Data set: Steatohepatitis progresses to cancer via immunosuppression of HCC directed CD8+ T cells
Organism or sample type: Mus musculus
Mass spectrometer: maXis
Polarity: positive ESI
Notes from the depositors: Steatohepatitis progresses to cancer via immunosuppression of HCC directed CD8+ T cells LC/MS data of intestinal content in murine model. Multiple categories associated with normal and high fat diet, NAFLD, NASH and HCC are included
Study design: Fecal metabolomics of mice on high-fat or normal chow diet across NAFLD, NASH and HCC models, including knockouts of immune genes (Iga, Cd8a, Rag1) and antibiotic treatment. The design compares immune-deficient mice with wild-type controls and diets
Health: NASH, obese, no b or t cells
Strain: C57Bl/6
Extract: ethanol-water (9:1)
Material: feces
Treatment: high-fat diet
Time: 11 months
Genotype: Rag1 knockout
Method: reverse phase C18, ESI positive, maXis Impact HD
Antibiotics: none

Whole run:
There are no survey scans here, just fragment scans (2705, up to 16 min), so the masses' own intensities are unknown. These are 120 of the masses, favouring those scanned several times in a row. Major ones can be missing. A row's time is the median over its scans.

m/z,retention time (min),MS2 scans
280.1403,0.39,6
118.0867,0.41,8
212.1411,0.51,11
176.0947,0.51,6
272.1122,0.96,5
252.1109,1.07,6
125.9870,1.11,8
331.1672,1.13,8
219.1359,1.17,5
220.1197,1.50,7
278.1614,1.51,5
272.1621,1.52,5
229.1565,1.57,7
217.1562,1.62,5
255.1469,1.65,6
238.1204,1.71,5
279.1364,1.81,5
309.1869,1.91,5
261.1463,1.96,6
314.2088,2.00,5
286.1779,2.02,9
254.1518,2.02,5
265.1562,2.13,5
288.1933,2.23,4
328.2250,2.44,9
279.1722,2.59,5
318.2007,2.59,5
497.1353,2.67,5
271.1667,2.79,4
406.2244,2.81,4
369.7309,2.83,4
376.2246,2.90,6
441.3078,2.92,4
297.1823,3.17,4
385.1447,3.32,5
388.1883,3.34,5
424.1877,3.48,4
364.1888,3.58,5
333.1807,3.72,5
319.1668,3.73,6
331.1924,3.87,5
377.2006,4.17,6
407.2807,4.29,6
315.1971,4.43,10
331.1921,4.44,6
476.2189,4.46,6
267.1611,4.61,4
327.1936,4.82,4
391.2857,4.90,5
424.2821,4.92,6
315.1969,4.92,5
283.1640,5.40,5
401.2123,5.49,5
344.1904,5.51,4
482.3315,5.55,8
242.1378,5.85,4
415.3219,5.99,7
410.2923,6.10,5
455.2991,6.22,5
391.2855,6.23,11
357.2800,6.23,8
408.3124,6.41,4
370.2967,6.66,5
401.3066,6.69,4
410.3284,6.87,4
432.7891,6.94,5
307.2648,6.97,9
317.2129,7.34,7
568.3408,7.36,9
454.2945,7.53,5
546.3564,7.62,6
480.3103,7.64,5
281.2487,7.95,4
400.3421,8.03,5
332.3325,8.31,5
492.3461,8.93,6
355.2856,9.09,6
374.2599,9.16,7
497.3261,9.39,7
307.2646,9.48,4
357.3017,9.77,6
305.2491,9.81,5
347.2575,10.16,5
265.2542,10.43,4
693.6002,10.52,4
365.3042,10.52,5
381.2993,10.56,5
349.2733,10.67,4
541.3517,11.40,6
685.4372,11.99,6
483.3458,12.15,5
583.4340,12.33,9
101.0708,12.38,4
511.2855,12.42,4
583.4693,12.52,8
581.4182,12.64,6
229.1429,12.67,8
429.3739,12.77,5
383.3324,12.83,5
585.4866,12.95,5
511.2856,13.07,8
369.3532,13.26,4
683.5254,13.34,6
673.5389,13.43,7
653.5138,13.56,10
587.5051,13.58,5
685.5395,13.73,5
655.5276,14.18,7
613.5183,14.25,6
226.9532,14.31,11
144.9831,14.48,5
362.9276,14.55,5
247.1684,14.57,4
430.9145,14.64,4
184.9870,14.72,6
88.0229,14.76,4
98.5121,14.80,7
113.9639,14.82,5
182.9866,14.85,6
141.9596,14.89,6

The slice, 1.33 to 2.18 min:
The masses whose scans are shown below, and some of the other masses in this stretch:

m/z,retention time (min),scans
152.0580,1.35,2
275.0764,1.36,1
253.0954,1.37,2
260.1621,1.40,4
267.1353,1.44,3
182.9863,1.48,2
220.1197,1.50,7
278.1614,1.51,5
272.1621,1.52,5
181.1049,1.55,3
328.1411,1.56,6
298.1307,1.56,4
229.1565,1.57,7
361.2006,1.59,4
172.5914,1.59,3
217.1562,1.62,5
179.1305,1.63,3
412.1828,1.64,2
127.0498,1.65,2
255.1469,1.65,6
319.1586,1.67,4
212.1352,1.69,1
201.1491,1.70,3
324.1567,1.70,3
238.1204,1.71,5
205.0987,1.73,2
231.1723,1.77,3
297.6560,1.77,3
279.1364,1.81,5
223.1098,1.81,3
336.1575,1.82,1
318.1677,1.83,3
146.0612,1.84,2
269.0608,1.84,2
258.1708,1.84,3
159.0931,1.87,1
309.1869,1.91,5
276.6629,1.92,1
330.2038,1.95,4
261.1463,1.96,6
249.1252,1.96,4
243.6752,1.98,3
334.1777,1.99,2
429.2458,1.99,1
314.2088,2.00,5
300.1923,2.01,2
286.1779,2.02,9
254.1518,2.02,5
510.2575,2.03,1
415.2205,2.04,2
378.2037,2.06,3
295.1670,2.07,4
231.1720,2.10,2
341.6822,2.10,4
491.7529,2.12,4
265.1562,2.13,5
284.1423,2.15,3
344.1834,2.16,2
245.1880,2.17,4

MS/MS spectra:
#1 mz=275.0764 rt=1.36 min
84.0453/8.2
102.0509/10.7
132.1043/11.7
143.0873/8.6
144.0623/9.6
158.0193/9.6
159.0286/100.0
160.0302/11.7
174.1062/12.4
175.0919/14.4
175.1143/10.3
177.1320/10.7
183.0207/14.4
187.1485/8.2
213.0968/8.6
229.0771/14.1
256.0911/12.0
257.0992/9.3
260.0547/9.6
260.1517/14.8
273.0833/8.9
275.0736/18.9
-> [M+Na]+ of C10H12N4O4; best candidate, uncertain: Deoxyinosine, O=c1[nH]cnc2c1ncn2C1CC(O)C(CO)O1.

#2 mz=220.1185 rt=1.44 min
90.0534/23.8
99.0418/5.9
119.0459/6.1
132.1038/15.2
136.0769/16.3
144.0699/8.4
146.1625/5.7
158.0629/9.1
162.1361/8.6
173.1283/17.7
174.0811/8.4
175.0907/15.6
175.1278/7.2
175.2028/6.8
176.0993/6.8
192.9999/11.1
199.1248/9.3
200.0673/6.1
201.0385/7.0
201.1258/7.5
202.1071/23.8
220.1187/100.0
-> Ion formula probably C9H18NO5+.

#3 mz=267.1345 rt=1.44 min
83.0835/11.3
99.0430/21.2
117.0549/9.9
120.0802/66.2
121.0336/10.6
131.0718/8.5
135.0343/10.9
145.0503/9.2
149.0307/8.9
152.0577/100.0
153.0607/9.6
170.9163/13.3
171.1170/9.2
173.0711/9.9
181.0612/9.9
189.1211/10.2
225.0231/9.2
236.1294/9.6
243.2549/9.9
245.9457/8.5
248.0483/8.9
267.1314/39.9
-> Ion formula probably C13H19N2O4+. A better scan would help confirm this.

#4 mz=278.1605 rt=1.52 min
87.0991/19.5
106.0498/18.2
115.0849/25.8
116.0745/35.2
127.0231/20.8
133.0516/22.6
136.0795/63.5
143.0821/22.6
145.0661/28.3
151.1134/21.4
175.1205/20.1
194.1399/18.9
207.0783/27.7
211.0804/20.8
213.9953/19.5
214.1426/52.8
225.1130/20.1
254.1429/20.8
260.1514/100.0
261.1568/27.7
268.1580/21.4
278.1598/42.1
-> Ion formula probably C12H24NO6+. A better scan would help confirm this.

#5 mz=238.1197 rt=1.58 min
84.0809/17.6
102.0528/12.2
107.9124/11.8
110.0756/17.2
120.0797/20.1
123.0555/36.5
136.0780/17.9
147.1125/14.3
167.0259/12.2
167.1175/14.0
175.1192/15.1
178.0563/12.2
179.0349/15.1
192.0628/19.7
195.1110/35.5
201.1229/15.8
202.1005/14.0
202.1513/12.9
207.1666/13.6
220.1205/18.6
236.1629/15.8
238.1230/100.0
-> Low-mass fragments fit 84.0809 C5H10N+. Commonly read as 84.0809 (lysine or pipecolate immonium), though other structures fit. Formula: undetermined. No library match.

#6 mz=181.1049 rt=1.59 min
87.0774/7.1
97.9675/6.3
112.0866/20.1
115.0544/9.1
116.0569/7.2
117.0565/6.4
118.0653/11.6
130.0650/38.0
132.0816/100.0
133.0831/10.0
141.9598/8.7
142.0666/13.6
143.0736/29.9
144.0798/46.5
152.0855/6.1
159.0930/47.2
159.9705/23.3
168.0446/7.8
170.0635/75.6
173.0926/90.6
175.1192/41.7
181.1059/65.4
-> Formula: undetermined. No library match.

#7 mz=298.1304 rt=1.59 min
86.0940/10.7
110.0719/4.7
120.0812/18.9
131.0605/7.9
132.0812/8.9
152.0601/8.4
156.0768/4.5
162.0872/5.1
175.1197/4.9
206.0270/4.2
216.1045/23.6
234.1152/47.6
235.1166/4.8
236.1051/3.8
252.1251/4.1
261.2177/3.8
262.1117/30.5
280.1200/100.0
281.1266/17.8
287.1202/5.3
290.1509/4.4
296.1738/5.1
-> Ion C14H20NO6+, likely [M+H]+ of C14H19NO6; structure open. Likely class: Carboxylic acids and derivatives.
Annotated peaks: 281.1266: C14H19NO5+•; 280.1200: C14H18NO5+ (H2O lost); 252.1251: C13H18NO4+ (CH2O2 lost); 234.1152: C13H16NO3+ (CH2O2 + H2O lost); 216.1045: C13H14NO2+; 132.0812: C9H10N+; 120.0812: C8H10N+
Possible structures for C14H19NO6 [M+H]+ (probability): 0.24 O=C(O)C(Cc1ccccc1)NCC1(O)OCC(O)C1O; 0.19 O=C(O)C(Cc1ccccc1)NCC(=O)C(O)C(O)CO; 0.57 none of these

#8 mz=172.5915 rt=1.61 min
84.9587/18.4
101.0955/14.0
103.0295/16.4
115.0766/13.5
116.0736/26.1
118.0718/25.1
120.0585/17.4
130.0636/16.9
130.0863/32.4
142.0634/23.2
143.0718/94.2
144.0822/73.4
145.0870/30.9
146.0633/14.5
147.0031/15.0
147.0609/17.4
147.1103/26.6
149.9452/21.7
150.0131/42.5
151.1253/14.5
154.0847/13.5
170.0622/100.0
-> Formula: undetermined. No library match.

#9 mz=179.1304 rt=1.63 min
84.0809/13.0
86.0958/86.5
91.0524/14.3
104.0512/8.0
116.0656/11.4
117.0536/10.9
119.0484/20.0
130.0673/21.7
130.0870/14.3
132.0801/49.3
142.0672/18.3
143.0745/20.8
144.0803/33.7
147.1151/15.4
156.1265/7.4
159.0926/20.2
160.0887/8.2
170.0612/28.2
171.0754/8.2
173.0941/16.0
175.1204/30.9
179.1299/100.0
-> Low-mass fragments fit 84.0809 C5H10N+. Formula: undetermined. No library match.

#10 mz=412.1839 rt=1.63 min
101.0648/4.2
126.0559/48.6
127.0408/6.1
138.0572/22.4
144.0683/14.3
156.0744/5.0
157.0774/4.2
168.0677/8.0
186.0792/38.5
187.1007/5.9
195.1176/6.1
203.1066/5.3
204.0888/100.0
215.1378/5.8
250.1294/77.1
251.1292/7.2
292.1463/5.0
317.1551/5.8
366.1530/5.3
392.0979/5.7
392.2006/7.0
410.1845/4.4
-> Ion C16H30NO11+, likely [M+H]+ of C16H29NO11; structure open. Likely class: Organooxygen compounds.
Annotated peaks: 251.1292: C14H19O4+; 250.1294: C10H20NO6+; 204.0888: C8H14NO5+; 203.1066: C13H15O2+; 195.1176: C15H15+; 126.0559: C6H8NO2+
Possible structures for C16H29NO11 [M+H]+ (probability): 0.16 CCOC1OC(CO)C(O)C(OC2OC(CO)C(O)C(O)C2O)C1NC(C)=O (in silico); 0.03 CCOC1OC(CO)C(O)C(OC2OC(CO)C(O)C(O)C2NC(C)=O)C1O; 0.81 none of these

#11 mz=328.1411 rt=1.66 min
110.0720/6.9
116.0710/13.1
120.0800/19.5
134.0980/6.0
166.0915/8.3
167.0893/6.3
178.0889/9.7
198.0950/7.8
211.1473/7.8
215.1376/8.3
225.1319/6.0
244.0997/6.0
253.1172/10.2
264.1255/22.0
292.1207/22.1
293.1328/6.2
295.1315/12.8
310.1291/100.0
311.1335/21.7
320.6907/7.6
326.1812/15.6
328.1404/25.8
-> Composition C15H22NO7+; not identified further.
Annotated peaks: 328.1404: precursor; 310.1291: C15H20NO6+ (H2O lost); 292.1207: C15H18NO5+ (2 H2O lost); 264.1255: C14H18NO4+ (CH2O2 + H2O lost); 244.0997: C14H14NO3+; 134.0980: C9H12N+; 116.0710: C5H10NO2+

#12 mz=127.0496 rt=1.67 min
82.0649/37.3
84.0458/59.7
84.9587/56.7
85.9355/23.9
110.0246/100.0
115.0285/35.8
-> Low-mass fragments fit 110.0246 C5H4NO2+, 84.0458 C4H6NO+. Commonly read as 84.0458 (glutamate or glutamine fragment), though other structures fit. Formula: undetermined. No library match.

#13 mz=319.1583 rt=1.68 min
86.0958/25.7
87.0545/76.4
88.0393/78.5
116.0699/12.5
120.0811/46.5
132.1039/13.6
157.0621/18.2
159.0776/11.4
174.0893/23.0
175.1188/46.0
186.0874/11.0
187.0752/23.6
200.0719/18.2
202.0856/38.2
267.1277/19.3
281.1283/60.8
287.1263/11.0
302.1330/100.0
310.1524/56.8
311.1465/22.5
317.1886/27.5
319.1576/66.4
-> Precursor loses NH3 to 302.1330. Low-mass fragments fit 120.0811 C8H10N+, 88.0393 C3H6NO2+. Commonly read as 120.0811 (phenylalanine immonium), though other structures fit. Formula: undetermined. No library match.

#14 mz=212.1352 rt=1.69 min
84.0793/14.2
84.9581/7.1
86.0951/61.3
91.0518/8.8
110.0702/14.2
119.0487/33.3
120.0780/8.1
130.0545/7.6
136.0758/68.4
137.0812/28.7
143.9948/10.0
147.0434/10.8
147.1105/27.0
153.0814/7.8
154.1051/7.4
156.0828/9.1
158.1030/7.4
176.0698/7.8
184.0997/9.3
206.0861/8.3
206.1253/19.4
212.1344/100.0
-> Precursor loses 3 H2O to 158.1030. Formula: undetermined. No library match.

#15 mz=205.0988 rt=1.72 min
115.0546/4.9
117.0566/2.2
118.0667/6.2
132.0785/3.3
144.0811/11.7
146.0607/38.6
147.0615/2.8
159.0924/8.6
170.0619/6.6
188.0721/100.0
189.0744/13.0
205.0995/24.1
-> Tryptophan, C11H12N2O2, [M+H]+, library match (level 2). SMILES NC(Cc1c[nH]c2ccccc12)C(=O)O Could also be O=C(O)CNCc1c[nH]c2ccccc12. Belongs to Organoheterocyclic compounds / Indoles and derivatives.
Annotated peaks: 205.0995: precursor; 188.0721: C11H10NO2+ (NH3 lost); 170.0619: C11H8NO+ (H2O + NH3 lost); 159.0924: C10H11N2+ (CH2O2 lost); 146.0607: C9H8NO+ (C2H5NO lost); 144.0811: C10H10N+ (CH3NO2 lost); 118.0667: C8H8N+ (C3H5NO2 lost)

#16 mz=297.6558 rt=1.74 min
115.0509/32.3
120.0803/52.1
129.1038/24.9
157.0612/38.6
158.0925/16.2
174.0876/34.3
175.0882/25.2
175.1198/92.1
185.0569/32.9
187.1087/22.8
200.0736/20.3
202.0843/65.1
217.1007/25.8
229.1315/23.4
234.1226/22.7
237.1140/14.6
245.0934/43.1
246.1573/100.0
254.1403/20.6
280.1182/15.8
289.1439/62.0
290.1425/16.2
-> Formula: undetermined. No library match.

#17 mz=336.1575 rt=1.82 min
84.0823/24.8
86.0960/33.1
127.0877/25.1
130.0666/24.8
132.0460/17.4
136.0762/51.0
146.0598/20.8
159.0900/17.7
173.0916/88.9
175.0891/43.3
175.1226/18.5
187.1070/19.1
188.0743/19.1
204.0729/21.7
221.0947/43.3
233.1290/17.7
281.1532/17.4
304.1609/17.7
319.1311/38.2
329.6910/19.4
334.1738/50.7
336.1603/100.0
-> Precursor loses NH3 to 319.1311. Low-mass fragments fit 130.0666 C9H8N+, 127.0877 C6H11N2O+, 86.0960 C5H12N+. Commonly read as 130.0666 (indole methylene), 86.0960 (leucine or isoleucine immonium), though other structures fit. Formula: undetermined. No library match.

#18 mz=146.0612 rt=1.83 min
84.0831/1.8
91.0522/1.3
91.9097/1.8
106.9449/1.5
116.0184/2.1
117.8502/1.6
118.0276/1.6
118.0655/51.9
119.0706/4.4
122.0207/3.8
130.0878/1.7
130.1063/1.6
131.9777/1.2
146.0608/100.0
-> Composition C9H8NO+; not identified further. Likely class: Indoles and derivatives. A better scan would help confirm this.
Annotated peaks: 146.0608: precursor; 118.0655: C8H8N+ (CO lost)

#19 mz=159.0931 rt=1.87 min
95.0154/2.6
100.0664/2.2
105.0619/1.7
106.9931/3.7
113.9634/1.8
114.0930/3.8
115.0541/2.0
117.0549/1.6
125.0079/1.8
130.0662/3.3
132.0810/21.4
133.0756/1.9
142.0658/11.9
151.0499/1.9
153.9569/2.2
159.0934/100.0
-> Ion formula probably C10H11N2+. A better scan would help confirm this.
Annotated peaks: 159.0934: precursor; 142.0658: C10H8N+ (NH3 lost); 132.0810: C9H10N+ (HCN lost); 130.0662: C9H8N+ (CH3N lost); 115.0541: C9H7+ (CH4N2 lost)
Possible structures for C10H10N2 [M+H]+ (probability): 0.25 1,2,3,4-tetrahydropyrrolo[2,3-b]indole, c1ccc2c3c([nH]c2c1)NCC3; 0.04 2-(1H-indol-3-yl)ethanimine, N=CCc1c[nH]c2ccccc12; 0.71 none of these

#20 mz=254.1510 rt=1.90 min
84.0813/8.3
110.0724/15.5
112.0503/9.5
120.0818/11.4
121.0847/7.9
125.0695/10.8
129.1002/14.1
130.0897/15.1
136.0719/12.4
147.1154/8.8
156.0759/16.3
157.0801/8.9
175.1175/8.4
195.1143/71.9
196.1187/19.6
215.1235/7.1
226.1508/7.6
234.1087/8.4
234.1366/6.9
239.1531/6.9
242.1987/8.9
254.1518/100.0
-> Ion C12H20N3O3+, likely [M+H]+ of C12H19N3O3; structure open. Likely class: Carboxylic acids and derivatives. A better scan would help confirm this.
Annotated peaks: 254.1518: precursor; 195.1143: C10H15N2O2+ (C2H5NO lost); 136.0719: C3H10N3O3+; 120.0818: C8H10N+; 112.0503: C4H6N3O+; 110.0724: C5H8N3+; 84.0813: C5H10N+

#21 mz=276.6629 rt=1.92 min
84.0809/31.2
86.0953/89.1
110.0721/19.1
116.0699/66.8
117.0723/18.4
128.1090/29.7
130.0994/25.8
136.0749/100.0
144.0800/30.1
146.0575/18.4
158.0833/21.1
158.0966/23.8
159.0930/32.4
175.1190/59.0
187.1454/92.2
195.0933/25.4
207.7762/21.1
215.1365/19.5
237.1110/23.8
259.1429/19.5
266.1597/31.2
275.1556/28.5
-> Formula: undetermined. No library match.

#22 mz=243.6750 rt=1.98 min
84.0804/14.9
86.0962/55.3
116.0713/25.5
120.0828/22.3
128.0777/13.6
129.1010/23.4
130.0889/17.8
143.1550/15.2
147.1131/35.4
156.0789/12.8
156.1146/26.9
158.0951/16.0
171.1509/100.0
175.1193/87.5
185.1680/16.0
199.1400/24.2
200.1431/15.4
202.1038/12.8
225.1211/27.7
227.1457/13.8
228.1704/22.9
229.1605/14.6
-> Formula: undetermined. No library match.

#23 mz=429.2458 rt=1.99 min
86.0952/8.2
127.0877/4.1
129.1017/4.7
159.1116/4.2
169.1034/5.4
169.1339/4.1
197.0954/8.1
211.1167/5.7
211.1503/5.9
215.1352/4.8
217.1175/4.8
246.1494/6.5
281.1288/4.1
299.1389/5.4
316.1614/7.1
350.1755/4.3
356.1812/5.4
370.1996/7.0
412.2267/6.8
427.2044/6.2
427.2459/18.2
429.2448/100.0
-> Low-mass fragments fit 127.0877 C6H11N2O+. Formula: undetermined. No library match.

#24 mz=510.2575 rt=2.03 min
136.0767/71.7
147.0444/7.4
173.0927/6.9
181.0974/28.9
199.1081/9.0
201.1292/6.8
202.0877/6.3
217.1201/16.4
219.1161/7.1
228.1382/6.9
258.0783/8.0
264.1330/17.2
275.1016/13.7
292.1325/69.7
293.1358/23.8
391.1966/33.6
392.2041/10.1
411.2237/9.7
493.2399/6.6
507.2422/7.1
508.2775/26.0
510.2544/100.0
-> Low-mass fragments fit 173.0927 C7H13N2O3+, 136.0767 C8H10NO+. Commonly read as 136.0767 (tyrosine immonium), though other structures fit. Formula: undetermined. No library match.

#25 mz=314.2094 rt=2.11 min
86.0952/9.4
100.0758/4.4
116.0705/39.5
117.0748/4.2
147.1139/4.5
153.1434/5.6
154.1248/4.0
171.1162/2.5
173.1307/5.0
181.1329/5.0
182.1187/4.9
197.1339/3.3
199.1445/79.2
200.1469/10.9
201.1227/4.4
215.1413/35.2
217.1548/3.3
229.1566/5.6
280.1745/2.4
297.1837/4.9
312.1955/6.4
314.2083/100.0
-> Ion C15H28N3O4+, likely [M+H]+ of C15H27N3O4; structure open. Likely class: Carboxylic acids and derivatives.
Annotated peaks: 314.2083: precursor; 297.1837: C15H25N2O4+ (NH3 lost); 229.1566: C11H21N2O3+ (C4H7NO lost); 217.1548: C10H21N2O3+ (C5H7NO lost); 215.1413: C10H19N2O3+ (C5H9NO lost); 199.1445: C10H19N2O2+; 182.1187: C10H16NO2+; 147.1139: C6H15N2O2+; 116.0705: C5H10NO2+; 100.0758: C5H10NO+

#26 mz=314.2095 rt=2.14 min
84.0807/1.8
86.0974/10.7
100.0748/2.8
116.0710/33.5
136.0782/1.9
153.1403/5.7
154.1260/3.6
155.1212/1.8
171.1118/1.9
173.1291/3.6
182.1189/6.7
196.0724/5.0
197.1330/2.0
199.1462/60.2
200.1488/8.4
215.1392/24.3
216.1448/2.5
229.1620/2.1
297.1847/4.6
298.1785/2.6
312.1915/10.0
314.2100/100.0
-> Ion C15H28N3O4+, likely [M+H]+ of C15H27N3O4; structure open.
Annotated peaks: 314.2100: precursor; 298.1785: C14H24N3O4+ (CH4 lost); 215.1392: C10H19N2O3+ (C5H9NO lost); 199.1462: C10H19N2O2+; 182.1189: C10H16NO2+; 173.1291: C8H17N2O2+; 153.1403: C9H17N2+; 116.0710: C5H10NO2+; 86.0974: C5H12N+

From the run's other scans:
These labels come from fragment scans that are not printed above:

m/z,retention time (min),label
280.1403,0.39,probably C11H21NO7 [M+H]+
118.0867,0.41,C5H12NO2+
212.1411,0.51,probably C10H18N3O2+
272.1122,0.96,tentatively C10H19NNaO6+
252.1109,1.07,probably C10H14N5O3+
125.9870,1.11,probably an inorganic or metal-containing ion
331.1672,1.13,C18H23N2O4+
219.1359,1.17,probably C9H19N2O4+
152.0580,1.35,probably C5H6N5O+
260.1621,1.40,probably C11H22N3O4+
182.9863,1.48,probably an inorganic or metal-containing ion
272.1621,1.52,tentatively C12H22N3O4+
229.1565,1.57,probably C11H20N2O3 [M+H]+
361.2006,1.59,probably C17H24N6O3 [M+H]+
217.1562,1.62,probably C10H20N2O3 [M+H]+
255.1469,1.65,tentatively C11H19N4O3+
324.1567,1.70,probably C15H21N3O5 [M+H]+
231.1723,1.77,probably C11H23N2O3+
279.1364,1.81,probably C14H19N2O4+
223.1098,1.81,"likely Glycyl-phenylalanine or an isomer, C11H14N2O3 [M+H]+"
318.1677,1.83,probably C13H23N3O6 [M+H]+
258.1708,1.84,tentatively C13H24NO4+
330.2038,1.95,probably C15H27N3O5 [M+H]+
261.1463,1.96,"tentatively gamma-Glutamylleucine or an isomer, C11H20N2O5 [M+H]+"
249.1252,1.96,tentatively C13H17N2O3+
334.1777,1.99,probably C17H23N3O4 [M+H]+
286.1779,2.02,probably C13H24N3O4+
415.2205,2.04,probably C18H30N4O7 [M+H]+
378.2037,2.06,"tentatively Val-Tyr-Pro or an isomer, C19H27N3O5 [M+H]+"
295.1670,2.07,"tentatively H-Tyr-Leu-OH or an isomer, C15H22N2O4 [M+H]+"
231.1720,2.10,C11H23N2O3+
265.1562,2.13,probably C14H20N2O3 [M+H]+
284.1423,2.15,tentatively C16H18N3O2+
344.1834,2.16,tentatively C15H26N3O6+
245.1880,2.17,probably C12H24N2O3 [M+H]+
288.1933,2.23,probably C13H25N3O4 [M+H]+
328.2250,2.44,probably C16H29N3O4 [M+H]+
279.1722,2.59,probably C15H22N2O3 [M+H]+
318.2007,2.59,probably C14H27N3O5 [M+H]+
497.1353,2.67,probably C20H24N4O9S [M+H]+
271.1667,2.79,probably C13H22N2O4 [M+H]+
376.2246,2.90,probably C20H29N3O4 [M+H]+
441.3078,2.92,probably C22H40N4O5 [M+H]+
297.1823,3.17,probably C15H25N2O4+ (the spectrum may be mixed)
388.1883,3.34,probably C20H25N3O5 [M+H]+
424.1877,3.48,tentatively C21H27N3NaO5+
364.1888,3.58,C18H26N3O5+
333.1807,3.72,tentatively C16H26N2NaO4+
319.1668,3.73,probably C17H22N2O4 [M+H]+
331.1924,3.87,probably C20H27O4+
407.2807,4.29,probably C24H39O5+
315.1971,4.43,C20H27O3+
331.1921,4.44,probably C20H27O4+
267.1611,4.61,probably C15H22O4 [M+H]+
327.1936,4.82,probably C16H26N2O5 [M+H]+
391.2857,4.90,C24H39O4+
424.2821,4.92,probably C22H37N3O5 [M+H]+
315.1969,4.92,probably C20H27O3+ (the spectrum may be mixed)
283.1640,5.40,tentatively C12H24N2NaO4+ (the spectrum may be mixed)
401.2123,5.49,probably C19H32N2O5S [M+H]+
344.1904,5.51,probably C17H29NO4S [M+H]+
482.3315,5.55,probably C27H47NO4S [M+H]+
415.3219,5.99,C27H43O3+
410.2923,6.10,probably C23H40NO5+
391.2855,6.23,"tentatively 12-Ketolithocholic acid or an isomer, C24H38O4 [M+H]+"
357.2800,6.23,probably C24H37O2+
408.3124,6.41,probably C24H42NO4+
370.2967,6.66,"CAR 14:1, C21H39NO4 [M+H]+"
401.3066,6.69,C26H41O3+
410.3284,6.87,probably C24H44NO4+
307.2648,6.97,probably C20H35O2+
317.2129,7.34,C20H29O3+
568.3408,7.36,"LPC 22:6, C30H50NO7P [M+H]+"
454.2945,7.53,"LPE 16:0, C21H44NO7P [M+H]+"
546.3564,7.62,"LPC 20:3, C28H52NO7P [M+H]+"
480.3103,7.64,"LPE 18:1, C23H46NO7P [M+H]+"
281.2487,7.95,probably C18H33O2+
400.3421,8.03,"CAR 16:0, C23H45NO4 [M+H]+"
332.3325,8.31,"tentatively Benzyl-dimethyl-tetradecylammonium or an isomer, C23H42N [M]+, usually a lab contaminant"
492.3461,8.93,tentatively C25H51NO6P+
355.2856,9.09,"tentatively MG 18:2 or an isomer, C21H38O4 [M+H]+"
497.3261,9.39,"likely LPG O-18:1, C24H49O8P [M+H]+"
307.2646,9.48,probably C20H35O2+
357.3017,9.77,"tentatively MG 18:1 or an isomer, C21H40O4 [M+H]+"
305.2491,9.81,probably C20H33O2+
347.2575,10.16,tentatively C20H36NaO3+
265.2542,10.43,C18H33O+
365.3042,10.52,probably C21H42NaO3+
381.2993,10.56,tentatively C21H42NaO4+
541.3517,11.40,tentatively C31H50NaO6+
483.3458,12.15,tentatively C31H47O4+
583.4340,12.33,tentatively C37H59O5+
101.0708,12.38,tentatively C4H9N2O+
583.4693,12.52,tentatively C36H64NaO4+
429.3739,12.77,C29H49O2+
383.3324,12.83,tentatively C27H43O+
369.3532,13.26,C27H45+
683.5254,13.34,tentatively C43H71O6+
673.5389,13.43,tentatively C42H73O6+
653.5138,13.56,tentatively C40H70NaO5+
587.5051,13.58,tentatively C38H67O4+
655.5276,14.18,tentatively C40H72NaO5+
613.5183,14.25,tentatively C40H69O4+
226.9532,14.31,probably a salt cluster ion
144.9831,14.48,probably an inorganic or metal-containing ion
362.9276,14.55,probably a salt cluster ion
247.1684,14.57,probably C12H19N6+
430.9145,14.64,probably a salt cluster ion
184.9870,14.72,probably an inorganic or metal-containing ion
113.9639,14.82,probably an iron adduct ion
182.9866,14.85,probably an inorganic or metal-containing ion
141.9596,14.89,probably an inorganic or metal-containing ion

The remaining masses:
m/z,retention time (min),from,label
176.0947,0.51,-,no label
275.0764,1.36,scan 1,"tentatively Deoxyinosine, C10H12N4O4 [M+Na]+"
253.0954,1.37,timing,probably [M+H]+ of the molecule that gives 275.0764 (tentatively Deoxyinosine)
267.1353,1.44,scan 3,tentatively C13H19N2O4+
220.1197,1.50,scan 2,tentatively C9H18NO5+
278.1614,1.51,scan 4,tentatively C12H24NO6+
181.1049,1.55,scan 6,no label
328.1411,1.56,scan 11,C15H22NO7+
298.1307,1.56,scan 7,probably C14H19NO6 [M+H]+
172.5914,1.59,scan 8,no label
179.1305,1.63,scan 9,no label
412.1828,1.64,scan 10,probably C16H29NO11 [M+H]+
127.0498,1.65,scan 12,no label
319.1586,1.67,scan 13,no label
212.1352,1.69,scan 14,no label
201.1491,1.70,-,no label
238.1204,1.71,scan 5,no label
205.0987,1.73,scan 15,"putatively Tryptophan or an isomer, C11H12N2O2 [M+H]+"
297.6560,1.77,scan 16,no label
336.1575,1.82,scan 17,no label
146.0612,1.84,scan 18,probably C9H8NO+
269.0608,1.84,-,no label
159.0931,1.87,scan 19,tentatively C10H11N2+
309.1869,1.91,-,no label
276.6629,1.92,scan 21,no label
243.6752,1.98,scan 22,no label
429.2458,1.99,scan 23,no label
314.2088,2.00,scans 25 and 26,probably C15H27N3O4 [M+H]+
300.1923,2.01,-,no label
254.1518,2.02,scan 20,probably C12H19N3O3 [M+H]+
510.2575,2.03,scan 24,no label
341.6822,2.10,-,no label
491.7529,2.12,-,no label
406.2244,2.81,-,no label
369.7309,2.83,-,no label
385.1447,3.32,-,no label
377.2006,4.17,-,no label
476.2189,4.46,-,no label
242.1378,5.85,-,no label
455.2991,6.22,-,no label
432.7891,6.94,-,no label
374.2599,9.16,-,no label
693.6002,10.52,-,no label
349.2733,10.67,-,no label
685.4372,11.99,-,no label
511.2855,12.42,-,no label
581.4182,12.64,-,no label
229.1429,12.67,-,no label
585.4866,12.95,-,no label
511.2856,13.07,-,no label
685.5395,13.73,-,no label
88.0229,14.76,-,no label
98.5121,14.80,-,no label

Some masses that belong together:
- At 1.36 min, 2 masses probably come from one molecule, tentatively Deoxyinosine (C10H12N4O4): 275.0764 [M+Na]+ and 253.0954 [M+H]+.